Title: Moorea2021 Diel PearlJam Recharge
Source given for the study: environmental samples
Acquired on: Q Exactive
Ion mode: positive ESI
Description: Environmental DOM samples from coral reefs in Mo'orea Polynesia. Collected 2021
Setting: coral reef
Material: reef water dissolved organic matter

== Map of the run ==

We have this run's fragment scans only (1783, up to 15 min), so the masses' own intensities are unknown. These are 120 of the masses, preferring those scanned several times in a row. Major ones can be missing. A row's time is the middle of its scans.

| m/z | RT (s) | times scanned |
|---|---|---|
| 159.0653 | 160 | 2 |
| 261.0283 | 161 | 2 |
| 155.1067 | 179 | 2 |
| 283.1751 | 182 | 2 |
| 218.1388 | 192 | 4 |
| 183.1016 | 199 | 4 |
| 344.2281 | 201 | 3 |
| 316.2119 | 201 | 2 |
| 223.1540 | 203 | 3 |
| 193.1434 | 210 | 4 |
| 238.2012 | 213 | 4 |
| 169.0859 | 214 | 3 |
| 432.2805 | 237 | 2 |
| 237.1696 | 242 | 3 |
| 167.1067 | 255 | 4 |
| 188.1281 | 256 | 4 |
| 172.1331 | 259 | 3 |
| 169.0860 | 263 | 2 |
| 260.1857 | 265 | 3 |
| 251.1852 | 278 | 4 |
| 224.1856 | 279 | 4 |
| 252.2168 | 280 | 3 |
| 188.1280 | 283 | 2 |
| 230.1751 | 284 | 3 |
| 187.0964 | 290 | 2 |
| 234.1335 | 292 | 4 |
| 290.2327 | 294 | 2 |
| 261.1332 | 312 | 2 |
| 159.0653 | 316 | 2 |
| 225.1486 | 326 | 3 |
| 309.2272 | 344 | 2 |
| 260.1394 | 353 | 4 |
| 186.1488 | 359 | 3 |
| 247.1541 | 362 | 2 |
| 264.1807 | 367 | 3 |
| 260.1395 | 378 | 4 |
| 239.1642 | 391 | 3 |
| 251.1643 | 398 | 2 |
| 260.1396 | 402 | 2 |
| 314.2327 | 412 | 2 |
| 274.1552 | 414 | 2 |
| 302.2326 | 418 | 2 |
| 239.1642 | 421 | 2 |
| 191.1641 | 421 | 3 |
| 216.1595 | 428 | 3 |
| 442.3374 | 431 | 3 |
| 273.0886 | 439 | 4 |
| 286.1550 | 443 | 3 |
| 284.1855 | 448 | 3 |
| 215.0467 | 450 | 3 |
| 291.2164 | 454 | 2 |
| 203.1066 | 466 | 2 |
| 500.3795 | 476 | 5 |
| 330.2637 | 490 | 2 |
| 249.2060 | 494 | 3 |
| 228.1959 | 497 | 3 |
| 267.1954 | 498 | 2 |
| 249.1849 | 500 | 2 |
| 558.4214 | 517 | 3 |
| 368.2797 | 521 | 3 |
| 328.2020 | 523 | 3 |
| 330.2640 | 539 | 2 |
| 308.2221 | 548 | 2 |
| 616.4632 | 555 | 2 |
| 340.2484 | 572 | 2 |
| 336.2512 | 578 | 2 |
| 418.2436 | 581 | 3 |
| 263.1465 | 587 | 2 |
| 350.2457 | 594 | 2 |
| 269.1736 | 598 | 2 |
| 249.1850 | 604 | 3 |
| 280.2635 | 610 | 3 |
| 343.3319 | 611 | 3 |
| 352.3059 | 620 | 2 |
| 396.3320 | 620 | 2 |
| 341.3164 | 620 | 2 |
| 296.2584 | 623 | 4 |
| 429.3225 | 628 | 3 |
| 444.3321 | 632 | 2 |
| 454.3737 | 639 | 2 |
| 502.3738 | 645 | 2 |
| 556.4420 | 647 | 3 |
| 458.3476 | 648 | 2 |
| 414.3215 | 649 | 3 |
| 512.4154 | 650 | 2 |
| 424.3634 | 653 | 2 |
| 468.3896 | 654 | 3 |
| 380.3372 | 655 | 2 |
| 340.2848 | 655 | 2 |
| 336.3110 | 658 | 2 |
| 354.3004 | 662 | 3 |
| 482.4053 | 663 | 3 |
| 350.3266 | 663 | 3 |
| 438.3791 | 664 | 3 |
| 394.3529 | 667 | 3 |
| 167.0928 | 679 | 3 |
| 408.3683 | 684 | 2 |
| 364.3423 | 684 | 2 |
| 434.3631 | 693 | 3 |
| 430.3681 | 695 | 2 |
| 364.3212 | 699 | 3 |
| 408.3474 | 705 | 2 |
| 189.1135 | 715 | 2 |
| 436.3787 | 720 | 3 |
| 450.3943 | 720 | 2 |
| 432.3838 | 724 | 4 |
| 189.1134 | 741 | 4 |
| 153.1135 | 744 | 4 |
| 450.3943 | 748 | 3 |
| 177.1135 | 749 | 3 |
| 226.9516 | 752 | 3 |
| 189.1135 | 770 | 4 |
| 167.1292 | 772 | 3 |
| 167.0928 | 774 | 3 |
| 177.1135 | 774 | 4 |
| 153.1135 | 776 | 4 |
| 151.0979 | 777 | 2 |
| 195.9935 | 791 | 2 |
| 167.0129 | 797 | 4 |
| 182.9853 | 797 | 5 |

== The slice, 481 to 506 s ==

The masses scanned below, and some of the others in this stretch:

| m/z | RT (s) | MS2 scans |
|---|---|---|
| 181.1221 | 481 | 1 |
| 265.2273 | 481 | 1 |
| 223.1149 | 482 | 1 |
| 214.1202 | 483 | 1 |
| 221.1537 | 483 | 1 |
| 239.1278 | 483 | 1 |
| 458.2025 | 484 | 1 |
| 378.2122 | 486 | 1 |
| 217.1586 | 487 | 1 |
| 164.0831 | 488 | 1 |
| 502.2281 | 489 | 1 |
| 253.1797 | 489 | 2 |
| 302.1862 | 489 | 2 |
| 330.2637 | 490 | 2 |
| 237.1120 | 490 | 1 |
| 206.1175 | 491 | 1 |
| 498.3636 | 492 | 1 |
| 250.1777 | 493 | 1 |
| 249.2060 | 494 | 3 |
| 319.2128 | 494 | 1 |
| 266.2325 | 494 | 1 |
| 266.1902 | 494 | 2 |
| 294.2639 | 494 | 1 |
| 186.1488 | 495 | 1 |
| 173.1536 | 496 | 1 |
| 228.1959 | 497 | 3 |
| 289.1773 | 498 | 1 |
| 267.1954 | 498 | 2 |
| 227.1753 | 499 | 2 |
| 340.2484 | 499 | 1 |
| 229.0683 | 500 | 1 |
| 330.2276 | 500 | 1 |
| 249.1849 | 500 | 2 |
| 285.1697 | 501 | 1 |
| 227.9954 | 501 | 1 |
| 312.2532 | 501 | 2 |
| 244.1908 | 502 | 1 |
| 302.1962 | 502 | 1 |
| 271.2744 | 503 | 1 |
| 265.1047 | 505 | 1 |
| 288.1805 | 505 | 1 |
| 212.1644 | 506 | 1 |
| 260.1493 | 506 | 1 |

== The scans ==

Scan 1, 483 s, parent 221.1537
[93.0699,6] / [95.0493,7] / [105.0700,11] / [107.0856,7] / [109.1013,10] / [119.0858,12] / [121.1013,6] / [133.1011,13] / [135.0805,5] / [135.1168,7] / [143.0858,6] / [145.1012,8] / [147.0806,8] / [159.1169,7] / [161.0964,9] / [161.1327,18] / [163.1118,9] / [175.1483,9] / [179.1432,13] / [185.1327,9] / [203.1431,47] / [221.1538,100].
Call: The ion is C14H21O2+. (p = 0.99).
Peak assignments: 221.1538: precursor; 203.1431: C14H19O+ (loss of H2O); 185.1327: C14H17+ (loss of 2 H2O); 179.1432: C12H19O+ (loss of C2H2O); 175.1483: C13H19+ (loss of CH2O2); 163.1118: C11H15O+ (loss of C3H6O); 161.1327: C12H17+ (loss of C2H4O2); 161.0964: C11H13O+ (loss of C3H8O); 159.1169: C12H15+ (loss of C2H6O2); 147.0806: C10H11O+ (loss of C4H10O); 145.1012: C11H13+ (loss of C3H8O2); 143.0858: C11H11+; 135.1168: C10H15+ (loss of C4H6O2); 135.0805: C9H11O+ (loss of C5H10O); 133.1011: C10H13+ (loss of C4H8O2); 121.1013: C9H13+; 119.0858: C9H11+; 109.1013: C8H13+; 107.0856: C8H11+; 105.0700: C8H9+; 95.0493: C6H7O+; 93.0699: C7H9+

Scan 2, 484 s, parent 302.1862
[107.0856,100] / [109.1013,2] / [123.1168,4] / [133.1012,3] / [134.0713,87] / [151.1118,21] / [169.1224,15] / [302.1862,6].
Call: C17H24N3O2+; most likely C17H23N3O2 as [M+H]+. No structure assigned. (p = 0.80).
Peak assignments: 302.1862: precursor; 169.1224: C10H17O2+; 151.1118: C10H15O+; 134.0713: C7H8N3+; 123.1168: C9H15+; 107.0856: C8H11+

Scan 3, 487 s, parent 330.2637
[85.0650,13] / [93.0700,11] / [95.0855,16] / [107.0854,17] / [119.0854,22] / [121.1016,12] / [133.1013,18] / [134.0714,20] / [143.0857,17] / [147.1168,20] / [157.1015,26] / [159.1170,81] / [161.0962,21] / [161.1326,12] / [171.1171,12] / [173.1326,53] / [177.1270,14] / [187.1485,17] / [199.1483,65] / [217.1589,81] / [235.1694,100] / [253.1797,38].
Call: C18H36NO4+; most likely C18H32O4 as [M+NH4]+. No structure assigned. (p = 0.90).
Peak assignments: 253.1797: C15H25O3+; 235.1694: C15H23O2+; 217.1589: C15H21O+; 199.1483: C15H19+; 177.1270: C12H17O+; 173.1326: C13H17+; 171.1171: C13H15+; 161.1326: C12H17+; 161.0962: C11H13O+; 159.1170: C12H15+; 157.1015: C12H13+; 147.1168: C11H15+; 143.0857: C11H11+; 133.1013: C10H13+; 121.1016: C9H13+; 119.0854: C9H11+; 107.0854: C8H11+; 95.0855: C7H11+; 93.0700: C7H9+; 85.0650: C5H9O+

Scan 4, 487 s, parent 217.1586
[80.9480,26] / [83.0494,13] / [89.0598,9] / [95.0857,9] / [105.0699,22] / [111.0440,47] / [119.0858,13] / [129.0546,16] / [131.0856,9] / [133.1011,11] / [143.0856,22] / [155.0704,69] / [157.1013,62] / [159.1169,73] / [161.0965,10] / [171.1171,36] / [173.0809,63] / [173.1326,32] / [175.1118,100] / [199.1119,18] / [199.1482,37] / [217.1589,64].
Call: The ion is C15H21O+. (p = 0.99).
Peak assignments: 217.1589: precursor; 199.1482: C15H19+ (loss of H2O); 175.1118: C12H15O+ (loss of C3H6); 173.1326: C13H17+ (loss of C2H4O); 171.1171: C13H15+ (loss of C2H6O); 161.0965: C11H13O+ (loss of C4H8); 159.1169: C12H15+ (loss of C3H6O); 157.1013: C12H13+ (loss of C3H8O); 143.0856: C11H11+ (loss of C4H10O); 133.1011: C10H13+ (loss of C5H8O); 131.0856: C10H11+ (loss of C5H10O); 119.0858: C9H11+ (loss of C6H10O); 105.0699: C8H9+; 95.0857: C7H11+; 83.0494: C5H7O+

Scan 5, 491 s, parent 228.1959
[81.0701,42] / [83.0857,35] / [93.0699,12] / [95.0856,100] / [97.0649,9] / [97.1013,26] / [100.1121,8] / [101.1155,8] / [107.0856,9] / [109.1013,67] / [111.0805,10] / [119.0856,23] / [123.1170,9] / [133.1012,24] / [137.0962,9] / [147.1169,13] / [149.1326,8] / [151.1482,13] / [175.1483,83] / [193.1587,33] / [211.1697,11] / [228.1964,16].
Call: The ion is C13H26NO2+. (p = 1.00). Class: Fatty Acyls.
Peak assignments: 228.1964: precursor; 211.1697: C13H23O2+ (loss of NH3); 193.1587: C13H21O+ (loss of H2O + NH3); 175.1483: C13H19+ (loss of 2 H2O + NH3); 151.1482: C11H19+ (loss of C2H7NO2); 149.1326: C11H17+; 147.1169: C11H15+; 133.1012: C10H13+; 123.1170: C9H15+; 119.0856: C9H11+; 111.0805: C7H11O+; 109.1013: C8H13+; 107.0856: C8H11+; 100.1121: C6H14N+; 97.1013: C7H13+; 97.0649: C6H9O+; 95.0856: C7H11+; 93.0699: C7H9+; 83.0857: C6H11+; 81.0701: C6H9+

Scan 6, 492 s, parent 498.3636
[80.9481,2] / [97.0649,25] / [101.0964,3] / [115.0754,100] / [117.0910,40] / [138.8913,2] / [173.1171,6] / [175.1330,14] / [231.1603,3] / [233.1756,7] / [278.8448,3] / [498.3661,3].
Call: C24H52NO9+; most likely C24H48O9 as [M+NH4]+. No structure assigned. (p = 0.92).
Peak assignments: 498.3661: precursor; 233.1756: C12H25O4+; 175.1330: C9H19O3+; 173.1171: C9H17O3+; 117.0910: C6H13O2+; 115.0754: C6H11O2+; 97.0649: C6H9O+

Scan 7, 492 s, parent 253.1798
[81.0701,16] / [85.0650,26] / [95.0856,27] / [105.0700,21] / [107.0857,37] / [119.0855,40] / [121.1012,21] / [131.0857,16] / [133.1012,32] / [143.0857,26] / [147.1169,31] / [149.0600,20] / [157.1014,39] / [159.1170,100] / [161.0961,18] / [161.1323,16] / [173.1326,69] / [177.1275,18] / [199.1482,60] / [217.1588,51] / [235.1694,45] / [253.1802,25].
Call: The ion is C15H25O3+. (p = 1.00).
Peak assignments: 253.1802: precursor; 235.1694: C15H23O2+ (loss of H2O); 217.1588: C15H21O+ (loss of 2 H2O); 199.1482: C15H19+ (loss of 3 H2O); 177.1275: C12H17O+ (loss of C3H8O2); 173.1326: C13H17+; 161.1323: C12H17+ (loss of C3H8O3); 159.1170: C12H15+; 157.1014: C12H13+; 147.1169: C11H15+; 133.1012: C10H13+; 131.0857: C10H11+; 121.1012: C9H13+; 119.0855: C9H11+; 107.0857: C8H11+; 105.0700: C8H9+; 95.0856: C7H11+; 85.0650: C5H9O+; 81.0701: C6H9+

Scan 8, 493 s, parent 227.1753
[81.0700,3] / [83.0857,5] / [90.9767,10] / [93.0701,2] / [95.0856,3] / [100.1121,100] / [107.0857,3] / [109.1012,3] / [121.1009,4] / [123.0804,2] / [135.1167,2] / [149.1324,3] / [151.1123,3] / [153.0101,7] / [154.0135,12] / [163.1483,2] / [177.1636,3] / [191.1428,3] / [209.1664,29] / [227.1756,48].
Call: The ion is C12H23N2O2+. (p = 1.00).
Peak assignments: 227.1756: precursor; 100.1121: C6H14N+; 83.0857: C6H11+

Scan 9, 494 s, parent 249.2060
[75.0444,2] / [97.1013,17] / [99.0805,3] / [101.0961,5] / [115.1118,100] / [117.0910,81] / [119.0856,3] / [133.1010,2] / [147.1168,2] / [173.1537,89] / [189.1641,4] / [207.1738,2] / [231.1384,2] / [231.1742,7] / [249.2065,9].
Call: C13H29O4+; most likely C13H28O4 as [M+H]+. No structure assigned. (p = 0.97). Class: Organooxygen compounds.
Peak assignments: 249.2065: precursor; 173.1537: C10H21O2+ (loss of C3H8O2); 117.0910: C6H13O2+; 115.1118: C7H15O+; 101.0961: C6H13O+; 97.1013: C7H13+

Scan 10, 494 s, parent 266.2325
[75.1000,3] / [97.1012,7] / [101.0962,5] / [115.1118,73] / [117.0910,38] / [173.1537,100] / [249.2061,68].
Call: Appears at about the same time as scan 9, and the two masses fit one molecule, C13H28O4, as [M+H]+ there and [M+NH4]+ here. Likely Tri(propylene glycol) butyl ether, CCCCOCC(C)OCC(C)OCC(C)O (C13H28O4, [M+NH4]+). (p = 0.71). Class: Organooxygen compounds.
Peak assignments: 249.2061: C13H29O4+ (loss of NH3); 173.1537: C10H21O2+; 117.0910: C6H13O2+; 115.1118: C7H15O+; 101.0962: C6H13O+; 97.1012: C7H13+
Chance of each structure for C13H28O4 [M+NH4]+: Tri(propylene glycol) butyl ether, CCCCOCC(C)OCC(C)OCC(C)O (0.71); 3-[3-(3-butoxypropoxy)propoxy]propan-1-ol, CCCCOCCCOCCCOCCCO (0.08); not listed (0.21)

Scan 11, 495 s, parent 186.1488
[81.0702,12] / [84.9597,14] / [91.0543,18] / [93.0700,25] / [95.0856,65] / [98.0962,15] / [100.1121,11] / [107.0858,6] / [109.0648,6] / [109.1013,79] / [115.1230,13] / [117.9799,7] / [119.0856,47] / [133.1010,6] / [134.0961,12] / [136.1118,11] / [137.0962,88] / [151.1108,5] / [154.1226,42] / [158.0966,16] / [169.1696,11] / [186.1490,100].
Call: The ion is C10H20NO2+. (p = 1.00).
Peak assignments: 186.1490: precursor; 154.1226: C9H16NO+ (loss of CH4O); 137.0962: C9H13O+; 136.1118: C9H14N+; 134.0961: C9H12N+; 133.1010: C10H13+ (loss of 2 H2O + NH3); 119.0856: C9H11+; 109.1013: C8H13+ (loss of C2H7NO2); 109.0648: C7H9O+; 107.0858: C8H11+; 100.1121: C6H14N+ (loss of C4H6O2); 98.0962: C6H12N+ (loss of C4H8O2); 95.0856: C7H11+ (loss of C3H9NO2); 93.0700: C7H9+; 91.0543: C7H7+; 81.0702: C6H9+

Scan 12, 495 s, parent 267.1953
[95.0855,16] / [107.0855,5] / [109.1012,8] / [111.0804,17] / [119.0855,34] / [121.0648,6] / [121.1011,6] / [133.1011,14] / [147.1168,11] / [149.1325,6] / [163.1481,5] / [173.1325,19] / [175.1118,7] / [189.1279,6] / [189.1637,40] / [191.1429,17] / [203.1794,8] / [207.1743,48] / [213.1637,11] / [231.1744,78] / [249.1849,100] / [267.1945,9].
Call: The ion is C16H27O3+. (p = 1.00).
Peak assignments: 267.1945: precursor; 249.1849: C16H25O2+ (loss of H2O); 231.1744: C16H23O+ (loss of 2 H2O); 213.1637: C16H21+ (loss of 3 H2O); 207.1743: C14H23O+ (loss of C2H4O2); 203.1794: C15H23+ (loss of CH2O2 + H2O); 191.1429: C13H19O+ (loss of C3H8O2); 189.1637: C14H21+ (loss of C2H6O3); 189.1279: C13H17O+; 173.1325: C13H17+; 163.1481: C12H19+; 149.1325: C11H17+; 147.1168: C11H15+; 133.1011: C10H13+; 121.1011: C9H13+; 121.0648: C8H9O+; 119.0855: C9H11+; 111.0804: C7H11O+; 109.1012: C8H13+; 107.0855: C8H11+; 95.0855: C7H11+

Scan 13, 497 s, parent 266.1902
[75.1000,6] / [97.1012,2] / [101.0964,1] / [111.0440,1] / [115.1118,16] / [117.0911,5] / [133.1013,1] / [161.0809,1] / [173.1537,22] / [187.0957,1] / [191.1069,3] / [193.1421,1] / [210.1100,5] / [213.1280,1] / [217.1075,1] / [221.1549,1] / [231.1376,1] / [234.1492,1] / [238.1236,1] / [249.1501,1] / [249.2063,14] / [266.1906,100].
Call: Small ions: 173.1537 C10H21O2+, 117.0911 C6H13O2+, 115.1118 C7H15O+.

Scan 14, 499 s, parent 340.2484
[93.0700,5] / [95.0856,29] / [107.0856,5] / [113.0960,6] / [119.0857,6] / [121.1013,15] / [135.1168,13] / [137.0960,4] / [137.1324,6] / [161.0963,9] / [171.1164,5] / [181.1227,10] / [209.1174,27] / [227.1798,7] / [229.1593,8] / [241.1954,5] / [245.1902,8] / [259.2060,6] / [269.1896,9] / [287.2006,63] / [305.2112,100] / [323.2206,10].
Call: C19H34NO4+; most likely C19H30O4 as [M+NH4]+. No structure assigned. (p = 0.99).
Peak assignments: 305.2112: C19H29O3+ (loss of H2O + NH3); 287.2006: C19H27O2+ (loss of 2 H2O + NH3); 269.1896: C19H25O+; 259.2060: C18H27O+; 245.1902: C17H25O+; 241.1954: C18H25+; 229.1593: C16H21O+; 227.1798: C17H23+; 209.1174: C12H17O3+; 181.1227: C11H17O2+; 171.1164: C13H15+; 161.0963: C11H13O+; 137.1324: C10H17+; 135.1168: C10H15+; 121.1013: C9H13+; 119.0857: C9H11+; 113.0960: C7H13O+; 107.0856: C8H11+; 95.0856: C7H11+; 93.0700: C7H9+

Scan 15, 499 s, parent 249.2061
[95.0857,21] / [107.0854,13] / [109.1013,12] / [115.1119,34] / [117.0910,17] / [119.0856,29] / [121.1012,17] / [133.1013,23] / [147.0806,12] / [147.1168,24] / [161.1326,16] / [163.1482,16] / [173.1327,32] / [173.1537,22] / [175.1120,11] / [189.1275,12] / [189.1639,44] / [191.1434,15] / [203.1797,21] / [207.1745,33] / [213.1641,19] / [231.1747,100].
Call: Elutes with scan 10, and together they fit one molecule, C13H28O4, as [M+NH4]+ there and [M+H]+ here. So this ion is probably C13H29O4+.

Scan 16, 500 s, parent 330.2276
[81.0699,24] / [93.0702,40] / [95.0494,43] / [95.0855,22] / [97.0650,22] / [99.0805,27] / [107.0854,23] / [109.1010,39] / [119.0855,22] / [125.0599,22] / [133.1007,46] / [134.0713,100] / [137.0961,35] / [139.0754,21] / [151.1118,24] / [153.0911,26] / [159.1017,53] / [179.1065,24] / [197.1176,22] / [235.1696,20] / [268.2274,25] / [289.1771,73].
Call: The ion is C17H32NO5+. This scan alone may not settle the call. (p = 0.97).
Peak assignments: 268.2274: C16H30NO2+ (loss of CH2O3); 235.1696: C15H23O2+; 197.1176: C11H17O3+; 179.1065: C11H15O2+; 159.1017: C8H15O3+; 153.0911: C9H13O2+; 151.1118: C10H15O+; 139.0754: C8H11O2+; 137.0961: C9H13O+; 133.1007: C10H13+; 125.0599: C7H9O2+; 119.0855: C9H11+; 109.1010: C8H13+; 107.0854: C8H11+; 99.0805: C6H11O+; 97.0650: C6H9O+; 95.0855: C7H11+; 95.0494: C6H7O+; 93.0702: C7H9+; 81.0699: C6H9+

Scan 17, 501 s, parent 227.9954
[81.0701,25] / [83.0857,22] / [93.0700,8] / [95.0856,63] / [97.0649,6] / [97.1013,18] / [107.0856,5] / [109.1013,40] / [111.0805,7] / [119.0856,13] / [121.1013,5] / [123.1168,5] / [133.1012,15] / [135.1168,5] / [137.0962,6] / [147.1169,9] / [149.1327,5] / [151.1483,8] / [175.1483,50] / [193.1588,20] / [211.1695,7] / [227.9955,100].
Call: No confident match or formula.

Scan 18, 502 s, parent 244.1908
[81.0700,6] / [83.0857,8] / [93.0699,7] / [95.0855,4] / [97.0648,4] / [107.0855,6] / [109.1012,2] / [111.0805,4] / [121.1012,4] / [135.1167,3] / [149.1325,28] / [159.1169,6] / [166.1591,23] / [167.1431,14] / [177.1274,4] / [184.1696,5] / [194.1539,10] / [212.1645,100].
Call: C13H26NO3+; most likely C13H25NO3 as [M+H]+. No structure assigned. (p = 1.00).
Peak assignments: 212.1645: C12H22NO2+ (loss of CH4O); 194.1539: C12H20NO+; 184.1696: C11H22NO+ (loss of C2H4O2); 167.1431: C11H19O+ (loss of C2H7NO2); 166.1591: C11H20N+ (loss of C2H6O3); 159.1169: C12H15+; 149.1325: C11H17+; 121.1012: C9H13+; 107.0855: C8H11+; 93.0699: C7H9+; 83.0857: C6H11+; 81.0700: C6H9+

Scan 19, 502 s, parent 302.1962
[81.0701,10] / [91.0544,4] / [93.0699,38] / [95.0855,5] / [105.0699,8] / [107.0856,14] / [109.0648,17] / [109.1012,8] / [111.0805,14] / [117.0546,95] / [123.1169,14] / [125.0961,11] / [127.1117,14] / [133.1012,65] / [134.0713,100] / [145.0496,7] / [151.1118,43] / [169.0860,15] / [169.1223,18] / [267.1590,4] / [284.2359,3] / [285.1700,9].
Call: C15H28NO5+; most likely C15H24O5 as [M+NH4]+. No structure assigned. (p = 0.97).
Peak assignments: 285.1700: C15H25O5+ (loss of NH3); 169.1223: C10H17O2+; 169.0860: C9H13O3+; 151.1118: C10H15O+; 145.0496: C6H9O4+; 133.1012: C10H13+; 127.1117: C8H15O+; 125.0961: C8H13O+; 123.1169: C9H15+; 117.0546: C5H9O3+; 111.0805: C7H11O+; 109.1012: C8H13+; 109.0648: C7H9O+; 107.0856: C8H11+; 105.0699: C8H9+; 95.0855: C7H11+; 93.0699: C7H9+; 81.0701: C6H9+

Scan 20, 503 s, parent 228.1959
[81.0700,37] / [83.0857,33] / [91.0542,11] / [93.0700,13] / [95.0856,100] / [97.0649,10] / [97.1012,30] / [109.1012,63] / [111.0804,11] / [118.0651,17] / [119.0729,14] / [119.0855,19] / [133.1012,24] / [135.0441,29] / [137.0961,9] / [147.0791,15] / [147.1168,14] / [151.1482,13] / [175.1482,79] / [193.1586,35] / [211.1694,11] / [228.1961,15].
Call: The ion is C13H26NO2+. (p = 1.00). Class: Fatty Acyls.
Peak assignments: 228.1961: precursor; 211.1694: C13H23O2+ (loss of NH3); 193.1586: C13H21O+ (loss of H2O + NH3); 175.1482: C13H19+ (loss of 2 H2O + NH3); 151.1482: C11H19+ (loss of C2H7NO2); 147.1168: C11H15+; 133.1012: C10H13+; 119.0855: C9H11+; 111.0804: C7H11O+; 109.1012: C8H13+; 97.1012: C7H13+; 97.0649: C6H9O+; 95.0856: C7H11+; 93.0700: C7H9+; 91.0542: C7H7+; 83.0857: C6H11+; 81.0700: C6H9+

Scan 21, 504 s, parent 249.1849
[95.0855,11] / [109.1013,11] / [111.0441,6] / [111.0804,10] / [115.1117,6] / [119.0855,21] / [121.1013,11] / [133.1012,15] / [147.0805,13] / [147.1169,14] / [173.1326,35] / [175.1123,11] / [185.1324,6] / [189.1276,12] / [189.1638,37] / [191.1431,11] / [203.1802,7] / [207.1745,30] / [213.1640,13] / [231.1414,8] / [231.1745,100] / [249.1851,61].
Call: The ion is C16H25O2+. (p = 1.00). Class: Prenol lipids.
Peak assignments: 249.1851: precursor; 231.1745: C16H23O+ (loss of H2O); 213.1640: C16H21+ (loss of 2 H2O); 207.1745: C14H23O+ (loss of C2H2O); 203.1802: C15H23+ (loss of CH2O2); 191.1431: C13H19O+ (loss of C3H6O); 189.1638: C14H21+ (loss of C2H4O2); 189.1276: C13H17O+ (loss of C3H8O); 185.1324: C14H17+; 175.1123: C12H15O+ (loss of C4H10O); 173.1326: C13H17+ (loss of C3H8O2); 147.1169: C11H15+; 147.0805: C10H11O+; 133.1012: C10H13+; 121.1013: C9H13+; 119.0855: C9H11+; 115.1117: C7H15O+; 111.0804: C7H11O+; 111.0441: C6H7O2+; 109.1013: C8H13+; 95.0855: C7H11+

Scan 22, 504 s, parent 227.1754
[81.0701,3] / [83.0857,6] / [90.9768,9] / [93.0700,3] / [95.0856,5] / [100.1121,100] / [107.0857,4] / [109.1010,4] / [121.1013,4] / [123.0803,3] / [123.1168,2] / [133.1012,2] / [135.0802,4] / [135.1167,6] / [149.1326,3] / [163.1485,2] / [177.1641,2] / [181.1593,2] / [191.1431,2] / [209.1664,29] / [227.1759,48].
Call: The ion is C12H23N2O2+. (p = 1.00).
Peak assignments: 227.1759: precursor; 135.1167: C10H15+ (loss of C2H8N2O2); 135.0802: C9H11O+; 121.1013: C9H13+; 107.0857: C8H11+; 100.1121: C6H14N+; 95.0856: C7H11+; 83.0857: C6H11+

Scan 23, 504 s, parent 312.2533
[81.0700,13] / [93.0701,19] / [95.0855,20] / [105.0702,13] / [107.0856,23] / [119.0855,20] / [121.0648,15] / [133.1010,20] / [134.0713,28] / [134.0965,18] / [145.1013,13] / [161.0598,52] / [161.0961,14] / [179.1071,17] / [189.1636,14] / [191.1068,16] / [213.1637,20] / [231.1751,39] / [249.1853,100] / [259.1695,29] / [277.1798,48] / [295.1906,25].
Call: The ion is C18H34NO3+. (p = 0.91).
Peak assignments: 249.1853: C16H25O2+; 231.1751: C16H23O+; 213.1637: C16H21+; 161.0961: C11H13O+; 145.1013: C11H13+; 133.1010: C10H13+; 121.0648: C8H9O+; 119.0855: C9H11+; 107.0856: C8H11+; 105.0702: C8H9+; 95.0855: C7H11+; 93.0701: C7H9+; 81.0700: C6H9+

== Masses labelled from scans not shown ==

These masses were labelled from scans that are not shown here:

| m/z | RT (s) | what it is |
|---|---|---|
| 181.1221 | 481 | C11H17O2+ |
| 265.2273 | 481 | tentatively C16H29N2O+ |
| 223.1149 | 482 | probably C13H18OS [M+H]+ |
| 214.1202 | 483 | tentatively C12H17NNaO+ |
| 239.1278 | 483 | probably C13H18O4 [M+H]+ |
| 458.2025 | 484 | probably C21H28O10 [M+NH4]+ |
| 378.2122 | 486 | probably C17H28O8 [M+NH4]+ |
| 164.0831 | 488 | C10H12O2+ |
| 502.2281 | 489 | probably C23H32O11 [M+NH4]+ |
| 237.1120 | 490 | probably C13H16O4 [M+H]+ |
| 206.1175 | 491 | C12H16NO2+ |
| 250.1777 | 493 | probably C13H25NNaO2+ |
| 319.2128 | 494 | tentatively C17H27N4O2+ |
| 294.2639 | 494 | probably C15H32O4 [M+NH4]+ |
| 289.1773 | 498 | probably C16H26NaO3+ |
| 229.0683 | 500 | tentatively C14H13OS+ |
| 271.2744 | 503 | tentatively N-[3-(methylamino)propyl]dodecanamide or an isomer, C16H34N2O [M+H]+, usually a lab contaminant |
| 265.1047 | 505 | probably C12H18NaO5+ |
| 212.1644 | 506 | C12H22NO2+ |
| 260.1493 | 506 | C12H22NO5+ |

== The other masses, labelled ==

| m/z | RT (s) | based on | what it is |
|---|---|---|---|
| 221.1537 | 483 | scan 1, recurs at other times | C14H21O2+ (perhaps background, or a peak's tail) |
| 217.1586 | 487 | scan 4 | C15H21O+ |
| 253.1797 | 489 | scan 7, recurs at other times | C15H25O3+ (perhaps background, or a peak's tail) |
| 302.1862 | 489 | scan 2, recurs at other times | probably C17H23N3O2 [M+H]+ (perhaps background, or a peak's tail) |
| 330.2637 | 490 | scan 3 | probably C18H32O4 [M+NH4]+ |
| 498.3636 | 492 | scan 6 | probably C24H48O9 [M+NH4]+ |
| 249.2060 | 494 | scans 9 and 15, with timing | probably [M+H]+ of the molecule that gives 266.2325 (likely Tri(propylene glycol) butyl ether), usually a lab contaminant |
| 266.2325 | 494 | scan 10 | likely Tri(propylene glycol) butyl ether, C13H28O4 [M+NH4]+, usually a lab contaminant |
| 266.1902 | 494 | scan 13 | unassigned |
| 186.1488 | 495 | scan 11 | C10H20NO2+ |
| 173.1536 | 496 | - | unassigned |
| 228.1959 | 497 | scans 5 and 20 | C13H26NO2+ |
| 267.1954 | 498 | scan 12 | C16H27O3+ |
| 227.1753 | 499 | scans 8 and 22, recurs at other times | C12H23N2O2+ (perhaps background, or a peak's tail) |
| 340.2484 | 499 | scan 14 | probably C19H30O4 [M+NH4]+ |
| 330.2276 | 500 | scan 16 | probably C17H32NO5+ |
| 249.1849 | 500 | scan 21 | C16H25O2+ |
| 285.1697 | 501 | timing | probably [M+H]+ of the molecule that gives 302.1962 (C15H24O5) |
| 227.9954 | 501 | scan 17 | unassigned |
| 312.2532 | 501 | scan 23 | C18H34NO3+ |
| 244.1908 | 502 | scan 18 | probably C13H25NO3 [M+H]+ |
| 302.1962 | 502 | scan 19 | probably C15H24O5 [M+NH4]+ |
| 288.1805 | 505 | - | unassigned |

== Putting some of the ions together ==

- At 494 s, 2 masses probably come from one molecule, likely Tri(propylene glycol) butyl ether (C13H28O4), usually a lab contaminant: 266.2325 [M+NH4]+ and 249.2060 [M+H]+.
- At 502 s, 2 masses probably come from one molecule, C15H24O5: 302.1962 [M+NH4]+ and 285.1697 [M+H]+.